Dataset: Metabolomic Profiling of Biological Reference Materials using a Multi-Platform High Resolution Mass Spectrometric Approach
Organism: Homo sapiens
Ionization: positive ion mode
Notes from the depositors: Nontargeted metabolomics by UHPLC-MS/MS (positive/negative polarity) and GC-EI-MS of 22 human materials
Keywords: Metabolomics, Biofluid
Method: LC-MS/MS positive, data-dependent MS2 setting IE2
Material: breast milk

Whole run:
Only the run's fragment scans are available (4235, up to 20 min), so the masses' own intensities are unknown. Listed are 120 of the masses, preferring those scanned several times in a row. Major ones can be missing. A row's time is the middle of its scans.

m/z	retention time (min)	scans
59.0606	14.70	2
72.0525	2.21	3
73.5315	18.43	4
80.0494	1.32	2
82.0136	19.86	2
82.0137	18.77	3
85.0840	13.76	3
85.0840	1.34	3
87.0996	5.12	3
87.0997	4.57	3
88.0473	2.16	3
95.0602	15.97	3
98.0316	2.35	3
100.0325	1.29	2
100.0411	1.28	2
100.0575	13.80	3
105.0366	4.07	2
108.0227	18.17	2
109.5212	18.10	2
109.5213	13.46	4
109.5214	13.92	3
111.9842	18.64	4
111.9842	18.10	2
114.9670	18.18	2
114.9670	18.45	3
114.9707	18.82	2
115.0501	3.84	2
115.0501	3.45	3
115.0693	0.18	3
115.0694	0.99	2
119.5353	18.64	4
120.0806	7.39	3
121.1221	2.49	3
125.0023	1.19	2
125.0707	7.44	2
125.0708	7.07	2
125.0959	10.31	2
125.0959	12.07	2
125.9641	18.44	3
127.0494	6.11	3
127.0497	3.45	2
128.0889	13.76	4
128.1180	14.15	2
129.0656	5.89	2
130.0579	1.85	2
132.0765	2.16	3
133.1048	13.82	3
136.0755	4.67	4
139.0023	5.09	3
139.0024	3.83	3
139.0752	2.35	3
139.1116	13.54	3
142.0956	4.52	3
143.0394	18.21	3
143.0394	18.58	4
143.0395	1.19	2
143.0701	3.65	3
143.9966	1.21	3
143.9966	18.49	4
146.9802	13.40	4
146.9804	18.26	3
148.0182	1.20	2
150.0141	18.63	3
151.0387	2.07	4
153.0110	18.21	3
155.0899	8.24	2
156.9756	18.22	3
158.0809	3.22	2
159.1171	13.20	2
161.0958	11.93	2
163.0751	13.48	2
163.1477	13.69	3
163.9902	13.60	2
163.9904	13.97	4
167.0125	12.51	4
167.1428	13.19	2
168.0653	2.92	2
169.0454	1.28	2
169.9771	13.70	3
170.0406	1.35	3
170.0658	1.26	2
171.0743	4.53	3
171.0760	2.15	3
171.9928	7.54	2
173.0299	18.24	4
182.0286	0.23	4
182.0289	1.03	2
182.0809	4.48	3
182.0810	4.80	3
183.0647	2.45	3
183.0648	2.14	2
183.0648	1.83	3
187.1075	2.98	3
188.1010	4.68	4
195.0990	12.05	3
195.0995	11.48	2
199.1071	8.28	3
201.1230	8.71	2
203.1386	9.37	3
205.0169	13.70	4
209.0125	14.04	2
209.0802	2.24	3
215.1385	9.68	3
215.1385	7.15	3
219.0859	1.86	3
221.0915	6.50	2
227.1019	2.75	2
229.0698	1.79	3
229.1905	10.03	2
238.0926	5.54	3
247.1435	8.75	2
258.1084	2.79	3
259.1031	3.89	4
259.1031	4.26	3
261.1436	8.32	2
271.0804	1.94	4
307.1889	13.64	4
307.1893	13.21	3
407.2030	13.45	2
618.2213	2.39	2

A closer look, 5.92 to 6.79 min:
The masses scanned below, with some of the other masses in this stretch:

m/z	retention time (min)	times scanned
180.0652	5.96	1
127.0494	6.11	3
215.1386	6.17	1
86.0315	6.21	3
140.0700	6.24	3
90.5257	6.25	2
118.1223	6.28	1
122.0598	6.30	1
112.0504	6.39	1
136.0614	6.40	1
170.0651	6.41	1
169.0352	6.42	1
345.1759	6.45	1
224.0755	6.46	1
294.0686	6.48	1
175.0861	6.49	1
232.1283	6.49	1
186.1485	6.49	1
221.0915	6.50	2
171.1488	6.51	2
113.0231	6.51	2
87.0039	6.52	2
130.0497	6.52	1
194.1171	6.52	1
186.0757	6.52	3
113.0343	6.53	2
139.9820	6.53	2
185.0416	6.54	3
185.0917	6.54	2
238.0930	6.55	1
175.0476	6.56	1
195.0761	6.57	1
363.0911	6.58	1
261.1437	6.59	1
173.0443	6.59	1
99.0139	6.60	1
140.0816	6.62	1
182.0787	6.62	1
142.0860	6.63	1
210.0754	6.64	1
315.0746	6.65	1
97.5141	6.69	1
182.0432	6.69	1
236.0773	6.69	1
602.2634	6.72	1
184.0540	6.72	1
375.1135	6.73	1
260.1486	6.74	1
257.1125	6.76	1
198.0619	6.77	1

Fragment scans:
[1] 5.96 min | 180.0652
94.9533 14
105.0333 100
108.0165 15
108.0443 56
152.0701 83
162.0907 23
[M+H]+ of C9H9NO3; probably Hippuric acid, O=C(O)CNC(=O)c1ccccc1 or a near isomer. Confidence 0.72. Likely class: Benzene and substituted derivatives.
Peaks:
- 152.0701 C8H10NO2+ loss of CO
- 108.0443 C6H6NO+ loss of C3H4O2
- 105.0333 C7H5O+ loss of C2H5NO2
Possible structures for C9H9NO3 [M+H]+ (probability):
- Hippuric acid, O=C(O)CNC(=O)c1ccccc1: 0.42
- other: 0.58

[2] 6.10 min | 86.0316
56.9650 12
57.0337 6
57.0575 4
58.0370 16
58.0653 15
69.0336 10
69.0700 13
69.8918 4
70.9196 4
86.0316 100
Ion formula C4H5O2+; adduct and structure open. The selected precursor is its M+1 isotope peak.

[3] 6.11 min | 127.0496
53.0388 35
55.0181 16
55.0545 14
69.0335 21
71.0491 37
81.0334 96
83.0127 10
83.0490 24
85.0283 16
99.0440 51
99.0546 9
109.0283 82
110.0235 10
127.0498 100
Likely formula C5H6N2O2 ([M+H]+, ion C5H7N2O2+).

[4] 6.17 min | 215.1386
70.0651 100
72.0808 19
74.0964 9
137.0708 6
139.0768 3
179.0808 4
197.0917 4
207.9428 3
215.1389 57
Likely formula C10H18N2O3 ([M+H]+, ion C10H19N2O3+). Confidence 0.90. Likely class: Carboxylic acids and derivatives.
Peaks:
- 215.1389 precursor
- 137.0708 C7H9N2O+
- 74.0964 C4H12N+
- 72.0808 C4H10N+
- 70.0651 C4H8N+
Possible structures for C10H18N2O3 [M+H]+ (probability):
- H-Pro-Val-OH, CC(C)C(NC(=O)C1CCCN1)C(=O)O: 0.19
- other: 0.81

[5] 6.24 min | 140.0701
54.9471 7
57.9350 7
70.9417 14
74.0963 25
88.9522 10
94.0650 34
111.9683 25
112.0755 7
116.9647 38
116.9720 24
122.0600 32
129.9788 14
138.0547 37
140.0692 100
Ion formula C7H10NO2+; adduct and structure open.

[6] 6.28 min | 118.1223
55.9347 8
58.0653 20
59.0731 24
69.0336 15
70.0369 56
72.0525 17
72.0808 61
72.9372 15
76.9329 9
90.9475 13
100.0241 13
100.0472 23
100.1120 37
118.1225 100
Likely formula C6H15NO ([M+H]+, ion C6H16NO+).

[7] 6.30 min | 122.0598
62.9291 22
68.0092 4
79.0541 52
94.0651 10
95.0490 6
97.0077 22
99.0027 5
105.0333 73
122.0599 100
[M+H]+ of C7H7NO; a weak lead is Benzamide, NC(=O)c1ccccc1 or something close to it. Confidence 0.66. Likely class: Benzene and substituted derivatives.
Peaks:
- 122.0599 precursor
- 105.0333 C7H5O+ loss of NH3
- 95.0490 C6H7O+ loss of HCN
- 94.0651 C6H8N+ loss of CO
- 79.0541 C6H7+ loss of HNCO
Possible structures for C7H7NO [M+H]+ (probability):
- Benzamide, NC(=O)c1ccccc1: 0.34
- 4-azatricyclo[3.3.0.02,8]oct-6-en-3-one, O=C1NC2C=CC3C1C23: 0.17
- 2-azabicyclo[2.2.2]octa-5,7-dien-3-one, O=C1NC2C=CC1C=C2: 0.07
- 5-isocyanatocyclohexa-1,3-diene, O=C=NC1C=CC=CC1: 0.03
- other: 0.39

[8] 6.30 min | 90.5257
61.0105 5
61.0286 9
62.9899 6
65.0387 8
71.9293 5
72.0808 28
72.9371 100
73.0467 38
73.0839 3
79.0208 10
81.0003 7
Unassigned.

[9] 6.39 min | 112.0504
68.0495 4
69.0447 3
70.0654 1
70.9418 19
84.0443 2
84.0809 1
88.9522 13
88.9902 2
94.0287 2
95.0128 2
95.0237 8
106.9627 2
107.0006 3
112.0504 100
Likely formula C4H5N3O ([M+H]+, ion C4H6N3O+).

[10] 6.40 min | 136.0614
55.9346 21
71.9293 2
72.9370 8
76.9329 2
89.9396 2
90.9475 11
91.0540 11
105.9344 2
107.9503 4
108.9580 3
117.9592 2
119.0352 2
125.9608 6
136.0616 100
Reads as inorganic or metal-containing ion. Confidence 0.80.

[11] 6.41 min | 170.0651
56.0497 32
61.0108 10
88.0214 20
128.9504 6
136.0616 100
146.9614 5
Fragments with one fitting formula: 56.0497 C3H6N+.

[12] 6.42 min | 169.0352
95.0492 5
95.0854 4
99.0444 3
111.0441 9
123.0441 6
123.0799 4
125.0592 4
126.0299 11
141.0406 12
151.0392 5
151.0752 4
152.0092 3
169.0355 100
Likely Uric acid, O=c1[nH]c(=O)c2[nH]c(O)nc2[nH]1 (C5H4N4O3, [M+H]+).

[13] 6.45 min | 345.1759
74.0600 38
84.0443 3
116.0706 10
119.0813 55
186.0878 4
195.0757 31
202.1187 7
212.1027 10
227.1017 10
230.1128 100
[M+H]+ of C14H24N4O6; probably Thr-Gln-Pro, CC(O)C(N)C(=O)NC(CCC(N)=O)C(=O)N1CCCC1C(=O)O or a near isomer. Confidence 0.72. Likely class: Carboxylic acids and derivatives.
Peaks:
- 230.1128 C9H16N3O4+
- 227.1017 C10H15N2O4+
- 212.1027 C9H14N3O3+
- 202.1187 C8H16N3O3+
- 195.0757 C9H11N2O3+
- 186.0878 C7H12N3O3+
- 119.0813 C4H11N2O2+
- 116.0706 C5H10NO2+
- 74.0600 C3H8NO+

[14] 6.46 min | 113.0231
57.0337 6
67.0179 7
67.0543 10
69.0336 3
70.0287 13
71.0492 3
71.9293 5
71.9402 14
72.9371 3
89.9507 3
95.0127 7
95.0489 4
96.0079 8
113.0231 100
Likely formula C5H4O3 ([M+H]+, ion C5H5O3+).

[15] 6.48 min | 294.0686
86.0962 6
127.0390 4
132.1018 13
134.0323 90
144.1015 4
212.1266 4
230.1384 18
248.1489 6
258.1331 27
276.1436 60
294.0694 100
Fragments with one fitting formula: 86.0962 C5H12N+.

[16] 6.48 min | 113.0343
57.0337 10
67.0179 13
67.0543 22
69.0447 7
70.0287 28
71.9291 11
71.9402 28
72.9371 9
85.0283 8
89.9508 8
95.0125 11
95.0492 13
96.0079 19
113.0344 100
Likely formula C4H4N2O2 ([M+H]+, ion C4H5N2O2+).

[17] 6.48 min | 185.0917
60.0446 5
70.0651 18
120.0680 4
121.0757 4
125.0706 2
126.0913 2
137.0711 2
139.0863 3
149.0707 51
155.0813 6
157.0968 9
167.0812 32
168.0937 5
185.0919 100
Likely formula C8H12N2O3 ([M+H]+, ion C8H13N2O3+). Confidence 0.75.
Peaks:
- 185.0919 precursor
- 167.0812 C8H11N2O2+ loss of H2O
- 157.0968 C7H13N2O2+ loss of CO
- 155.0813 C7H11N2O2+ loss of CH2O
- 149.0707 C8H9N2O+ loss of 2 H2O
- 139.0863 C7H11N2O+ loss of CH2O2
- 137.0711 C7H9N2O+ loss of CH4O2
- 125.0706 C6H9N2O+ loss of C2H4O2
- 121.0757 C7H9N2+ loss of CH2O2 + H2O
- 70.0651 C4H8N+
- 60.0446 C2H6NO+
Possible structures for C8H12N2O3 [M+H]+ (probability):
- O=C1NC(CO)C(=O)N2CCCC12: 0.32
- 3-[3-(hydroxymethyl)pyrazin-2-yl]propane-1,2-diol, OCc1nccnc1CC(O)CO: 0.03
- other: 0.65

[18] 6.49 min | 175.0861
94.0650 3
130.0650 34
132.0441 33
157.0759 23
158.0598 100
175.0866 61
Ion formula C10H11N2O+; adduct and structure open. Possibly formed in the source. Confidence 1.00.
Peaks:
- 175.0866 precursor
- 158.0598 C10H8NO+ loss of NH3
- 157.0759 C10H9N2+ loss of H2O
- 132.0441 C8H6NO+ loss of C2H5N
- 130.0650 C9H8N+ loss of CH3NO

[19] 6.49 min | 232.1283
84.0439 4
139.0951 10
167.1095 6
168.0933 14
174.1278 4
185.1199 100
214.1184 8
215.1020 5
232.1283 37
Ion formula probably C9H18N3O4+. Another ion of the same compound would help confirm this. Much of the strong signal is not assigned to this ion.

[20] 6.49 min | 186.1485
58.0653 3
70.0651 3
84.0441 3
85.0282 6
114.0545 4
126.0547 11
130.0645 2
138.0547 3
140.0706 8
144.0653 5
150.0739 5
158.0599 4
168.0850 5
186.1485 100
Ion formula probably C10H20NO2+.

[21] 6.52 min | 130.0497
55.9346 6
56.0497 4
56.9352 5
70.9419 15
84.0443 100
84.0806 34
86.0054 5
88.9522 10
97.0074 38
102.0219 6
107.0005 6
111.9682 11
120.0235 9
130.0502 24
Ion formula C5H8NO3+; adduct and structure open.

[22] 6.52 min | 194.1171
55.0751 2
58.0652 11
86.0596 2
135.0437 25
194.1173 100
Likely formula C11H15NO2 ([M+H]+, ion C11H16NO2+). Confidence 0.91.
Peaks:
- 194.1173 precursor
- 135.0437 C8H7O2+ loss of C3H9N
- 86.0596 C4H8NO+
- 58.0652 C3H8N+

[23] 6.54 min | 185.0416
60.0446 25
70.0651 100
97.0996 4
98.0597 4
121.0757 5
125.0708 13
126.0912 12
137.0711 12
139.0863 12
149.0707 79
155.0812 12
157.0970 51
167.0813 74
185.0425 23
Unknown.

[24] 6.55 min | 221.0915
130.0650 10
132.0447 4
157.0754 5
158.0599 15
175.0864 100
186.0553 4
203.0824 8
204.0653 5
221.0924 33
Likely formula C11H12N2O3 ([M+H]+, ion C11H13N2O3+). Confidence 0.97. Likely class: Indoles and derivatives.
Peaks:
- 221.0924 precursor
- 204.0653 C11H10NO3+ loss of NH3
- 175.0864 C10H11N2O+ loss of CH2O2
- 158.0599 C10H8NO+ loss of CH5NO2
- 157.0754 C10H9N2+ loss of CH2O2 + H2O
- 132.0447 C8H6NO+ loss of C3H7NO2
- 130.0650 C9H8N+ loss of C2H5NO3
Possible structures for C11H12N2O3 [M+H]+ (probability):
- Oxindolylalanine, NC(CC1C(=O)Nc2ccccc21)C(=O)O: 0.59
- O=C(O)C1CC2c3ccccc3NOC2N1: 0.04
- 2-(3-amino-2-oxo-3,4-dihydro-1H-quinolin-4-yl)acetic acid, NC1C(=O)Nc2ccccc2C1CC(=O)O: 0.04
- O=C(O)C1CC2(O)c3ccccc3NC2N1: 0.03
- other: 0.30

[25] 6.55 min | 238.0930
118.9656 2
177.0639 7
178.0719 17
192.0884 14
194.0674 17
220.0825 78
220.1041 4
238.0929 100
Biopterin, C9H11N5O3, [M+H]+, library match (level 2). SMILES CC(O)C(O)c1cnc2[nH]c(N)nc(=O)c2n1. Class: Organoheterocyclic compounds / Pteridines and derivatives.
Peaks:
- 238.0929 precursor
- 220.0825 C9H10N5O2+ loss of H2O
- 194.0674 C7H8N5O2+ loss of C2H4O
- 192.0884 C8H10N5O+ loss of CH2O2
- 178.0719 C7H8N5O+ loss of C2H4O2

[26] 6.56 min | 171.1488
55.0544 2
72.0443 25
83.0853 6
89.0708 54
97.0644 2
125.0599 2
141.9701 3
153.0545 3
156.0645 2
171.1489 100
Likely formula C9H18N2O ([M+H]+, ion C9H19N2O+). Confidence 0.88.
Peaks:
- 171.1489 precursor
- 89.0708 C3H9N2O+ loss of C6H10
- 83.0853 C6H11+ loss of C3H8N2O
- 72.0443 C3H6NO+ loss of C6H13N
- 55.0544 C4H7+
Possible structures for C9H18N2O [M+H]+ (probability):
- 3-Cyclohexyl-1,1-dimethylurea, CN(C)C(=O)NC1CCCCC1: 0.27
- other: 0.73

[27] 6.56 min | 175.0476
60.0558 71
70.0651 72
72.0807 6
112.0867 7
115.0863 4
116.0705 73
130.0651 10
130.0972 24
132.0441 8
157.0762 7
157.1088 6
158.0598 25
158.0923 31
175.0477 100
Ion formula C7H8N2NaO2+; adduct and structure open. Another ion of the same compound would help confirm this.

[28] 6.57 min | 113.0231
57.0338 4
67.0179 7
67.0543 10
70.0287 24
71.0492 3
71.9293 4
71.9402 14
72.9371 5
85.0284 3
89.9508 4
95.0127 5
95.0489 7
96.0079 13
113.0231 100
Losses from the precursor: H2O to 95.0127, CO to 85.0284, CH2O2 to 67.0179. Fragments with one fitting formula: 95.0127 C5H3O2+, 85.0284 C4H5O2+, 67.0179 C4H3O+, 57.0338 C3H5O+.

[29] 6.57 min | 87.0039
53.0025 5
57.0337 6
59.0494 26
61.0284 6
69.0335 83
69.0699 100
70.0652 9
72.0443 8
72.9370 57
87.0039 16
No annotation.

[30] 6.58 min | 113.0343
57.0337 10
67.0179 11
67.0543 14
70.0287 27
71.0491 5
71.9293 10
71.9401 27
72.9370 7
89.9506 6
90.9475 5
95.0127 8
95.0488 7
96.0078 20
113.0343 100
Likely formula C4H4N2O2 ([M+H]+, ion C4H5N2O2+).

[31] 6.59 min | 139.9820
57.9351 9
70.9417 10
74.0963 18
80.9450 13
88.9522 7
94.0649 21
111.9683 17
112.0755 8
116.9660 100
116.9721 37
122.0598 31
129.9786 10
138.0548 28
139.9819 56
Reads as inorganic or metal-containing ion. Confidence 0.80.

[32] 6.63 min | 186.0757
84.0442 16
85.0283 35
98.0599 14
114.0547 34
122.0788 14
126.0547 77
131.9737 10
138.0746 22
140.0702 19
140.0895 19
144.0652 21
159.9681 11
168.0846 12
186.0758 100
Likely formula C8H11NO4 ([M+H]+, ion C8H12NO4+). Confidence 0.82.
Peaks:
- 186.0758 precursor
- 144.0652 C6H10NO3+ loss of C2H2O
- 140.0702 C7H10NO2+ loss of CH2O2
- 126.0547 C6H8NO2+ loss of C2H4O2
- 114.0547 C5H8NO2+ loss of C3H4O2
- 98.0599 C5H8NO+ loss of C3H4O3
- 85.0283 C4H5O2+
- 84.0442 C4H6NO+

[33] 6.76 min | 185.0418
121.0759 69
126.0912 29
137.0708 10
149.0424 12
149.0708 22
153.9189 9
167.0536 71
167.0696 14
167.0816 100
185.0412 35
Ion formula probably C12H9S+. Much of the strong signal is not assigned to this ion.

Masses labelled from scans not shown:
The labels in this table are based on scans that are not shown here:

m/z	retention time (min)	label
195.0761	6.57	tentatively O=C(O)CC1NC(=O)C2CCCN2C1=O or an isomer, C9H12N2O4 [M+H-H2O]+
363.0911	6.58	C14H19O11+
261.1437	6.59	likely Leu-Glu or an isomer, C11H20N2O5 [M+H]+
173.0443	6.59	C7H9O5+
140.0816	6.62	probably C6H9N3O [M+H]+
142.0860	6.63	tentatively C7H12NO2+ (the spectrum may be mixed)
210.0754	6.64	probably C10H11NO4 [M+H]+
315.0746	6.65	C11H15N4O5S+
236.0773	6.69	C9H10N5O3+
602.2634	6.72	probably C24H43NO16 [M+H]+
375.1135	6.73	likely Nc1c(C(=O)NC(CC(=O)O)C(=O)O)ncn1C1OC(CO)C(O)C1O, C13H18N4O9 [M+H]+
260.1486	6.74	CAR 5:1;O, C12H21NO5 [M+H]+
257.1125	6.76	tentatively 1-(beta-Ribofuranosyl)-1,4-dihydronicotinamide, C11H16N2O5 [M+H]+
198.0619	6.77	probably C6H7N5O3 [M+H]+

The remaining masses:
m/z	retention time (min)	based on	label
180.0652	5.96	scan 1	likely Hippuric acid or an isomer, C9H9NO3 [M+H]+
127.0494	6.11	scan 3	probably C5H6N2O2 [M+H]+
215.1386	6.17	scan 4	probably C10H18N2O3 [M+H]+
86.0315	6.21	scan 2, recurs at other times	perhaps an isotope peak of C4H5O2+ (perhaps background, or a peak's tail)
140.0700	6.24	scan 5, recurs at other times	probably C7H10NO2+ (perhaps background, or a peak's tail)
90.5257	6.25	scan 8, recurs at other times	unassigned (perhaps background, or a peak's tail)
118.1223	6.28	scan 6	probably C6H15NO [M+H]+
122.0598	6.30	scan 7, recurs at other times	tentatively Benzamide or an isomer, C7H7NO [M+H]+ (perhaps background, or a peak's tail)
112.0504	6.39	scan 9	probably C4H5N3O [M+H]+
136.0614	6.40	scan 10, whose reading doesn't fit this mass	unassigned
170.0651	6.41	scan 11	unassigned
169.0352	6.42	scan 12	likely Uric acid, C5H4N4O3 [M+H]+
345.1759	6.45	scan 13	likely Thr-Gln-Pro or an isomer, C14H24N4O6 [M+H]+
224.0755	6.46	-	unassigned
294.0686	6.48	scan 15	unassigned
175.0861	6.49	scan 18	C10H11N2O+
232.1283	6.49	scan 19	tentatively C9H18N3O4+ (the spectrum may be mixed)
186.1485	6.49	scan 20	tentatively C10H20NO2+
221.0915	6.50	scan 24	probably C11H12N2O3 [M+H]+
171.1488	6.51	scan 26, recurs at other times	probably C9H18N2O [M+H]+ (perhaps background, or a peak's tail)
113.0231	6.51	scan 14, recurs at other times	probably C5H4O3 [M+H]+ (perhaps background, or a peak's tail)
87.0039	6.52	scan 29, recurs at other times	unassigned (perhaps background, or a peak's tail)
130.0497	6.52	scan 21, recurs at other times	probably C5H8NO3+ (perhaps background, or a peak's tail)
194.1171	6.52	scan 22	probably C11H15NO2 [M+H]+
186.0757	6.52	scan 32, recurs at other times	probably C8H11NO4 [M+H]+ (perhaps background, or a peak's tail)
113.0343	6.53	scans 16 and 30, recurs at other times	probably C4H4N2O2 [M+H]+ (perhaps background, or a peak's tail)
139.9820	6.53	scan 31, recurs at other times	probably an inorganic or metal-containing ion (perhaps background, or a peak's tail)
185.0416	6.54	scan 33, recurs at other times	tentatively C12H9S+ (the spectrum may be mixed) (perhaps background, or a peak's tail)
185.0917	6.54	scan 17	probably C8H12N2O3 [M+H]+
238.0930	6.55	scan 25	putatively Biopterin, C9H11N5O3 [M+H]+
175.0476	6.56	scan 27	probably C7H8N2NaO2+
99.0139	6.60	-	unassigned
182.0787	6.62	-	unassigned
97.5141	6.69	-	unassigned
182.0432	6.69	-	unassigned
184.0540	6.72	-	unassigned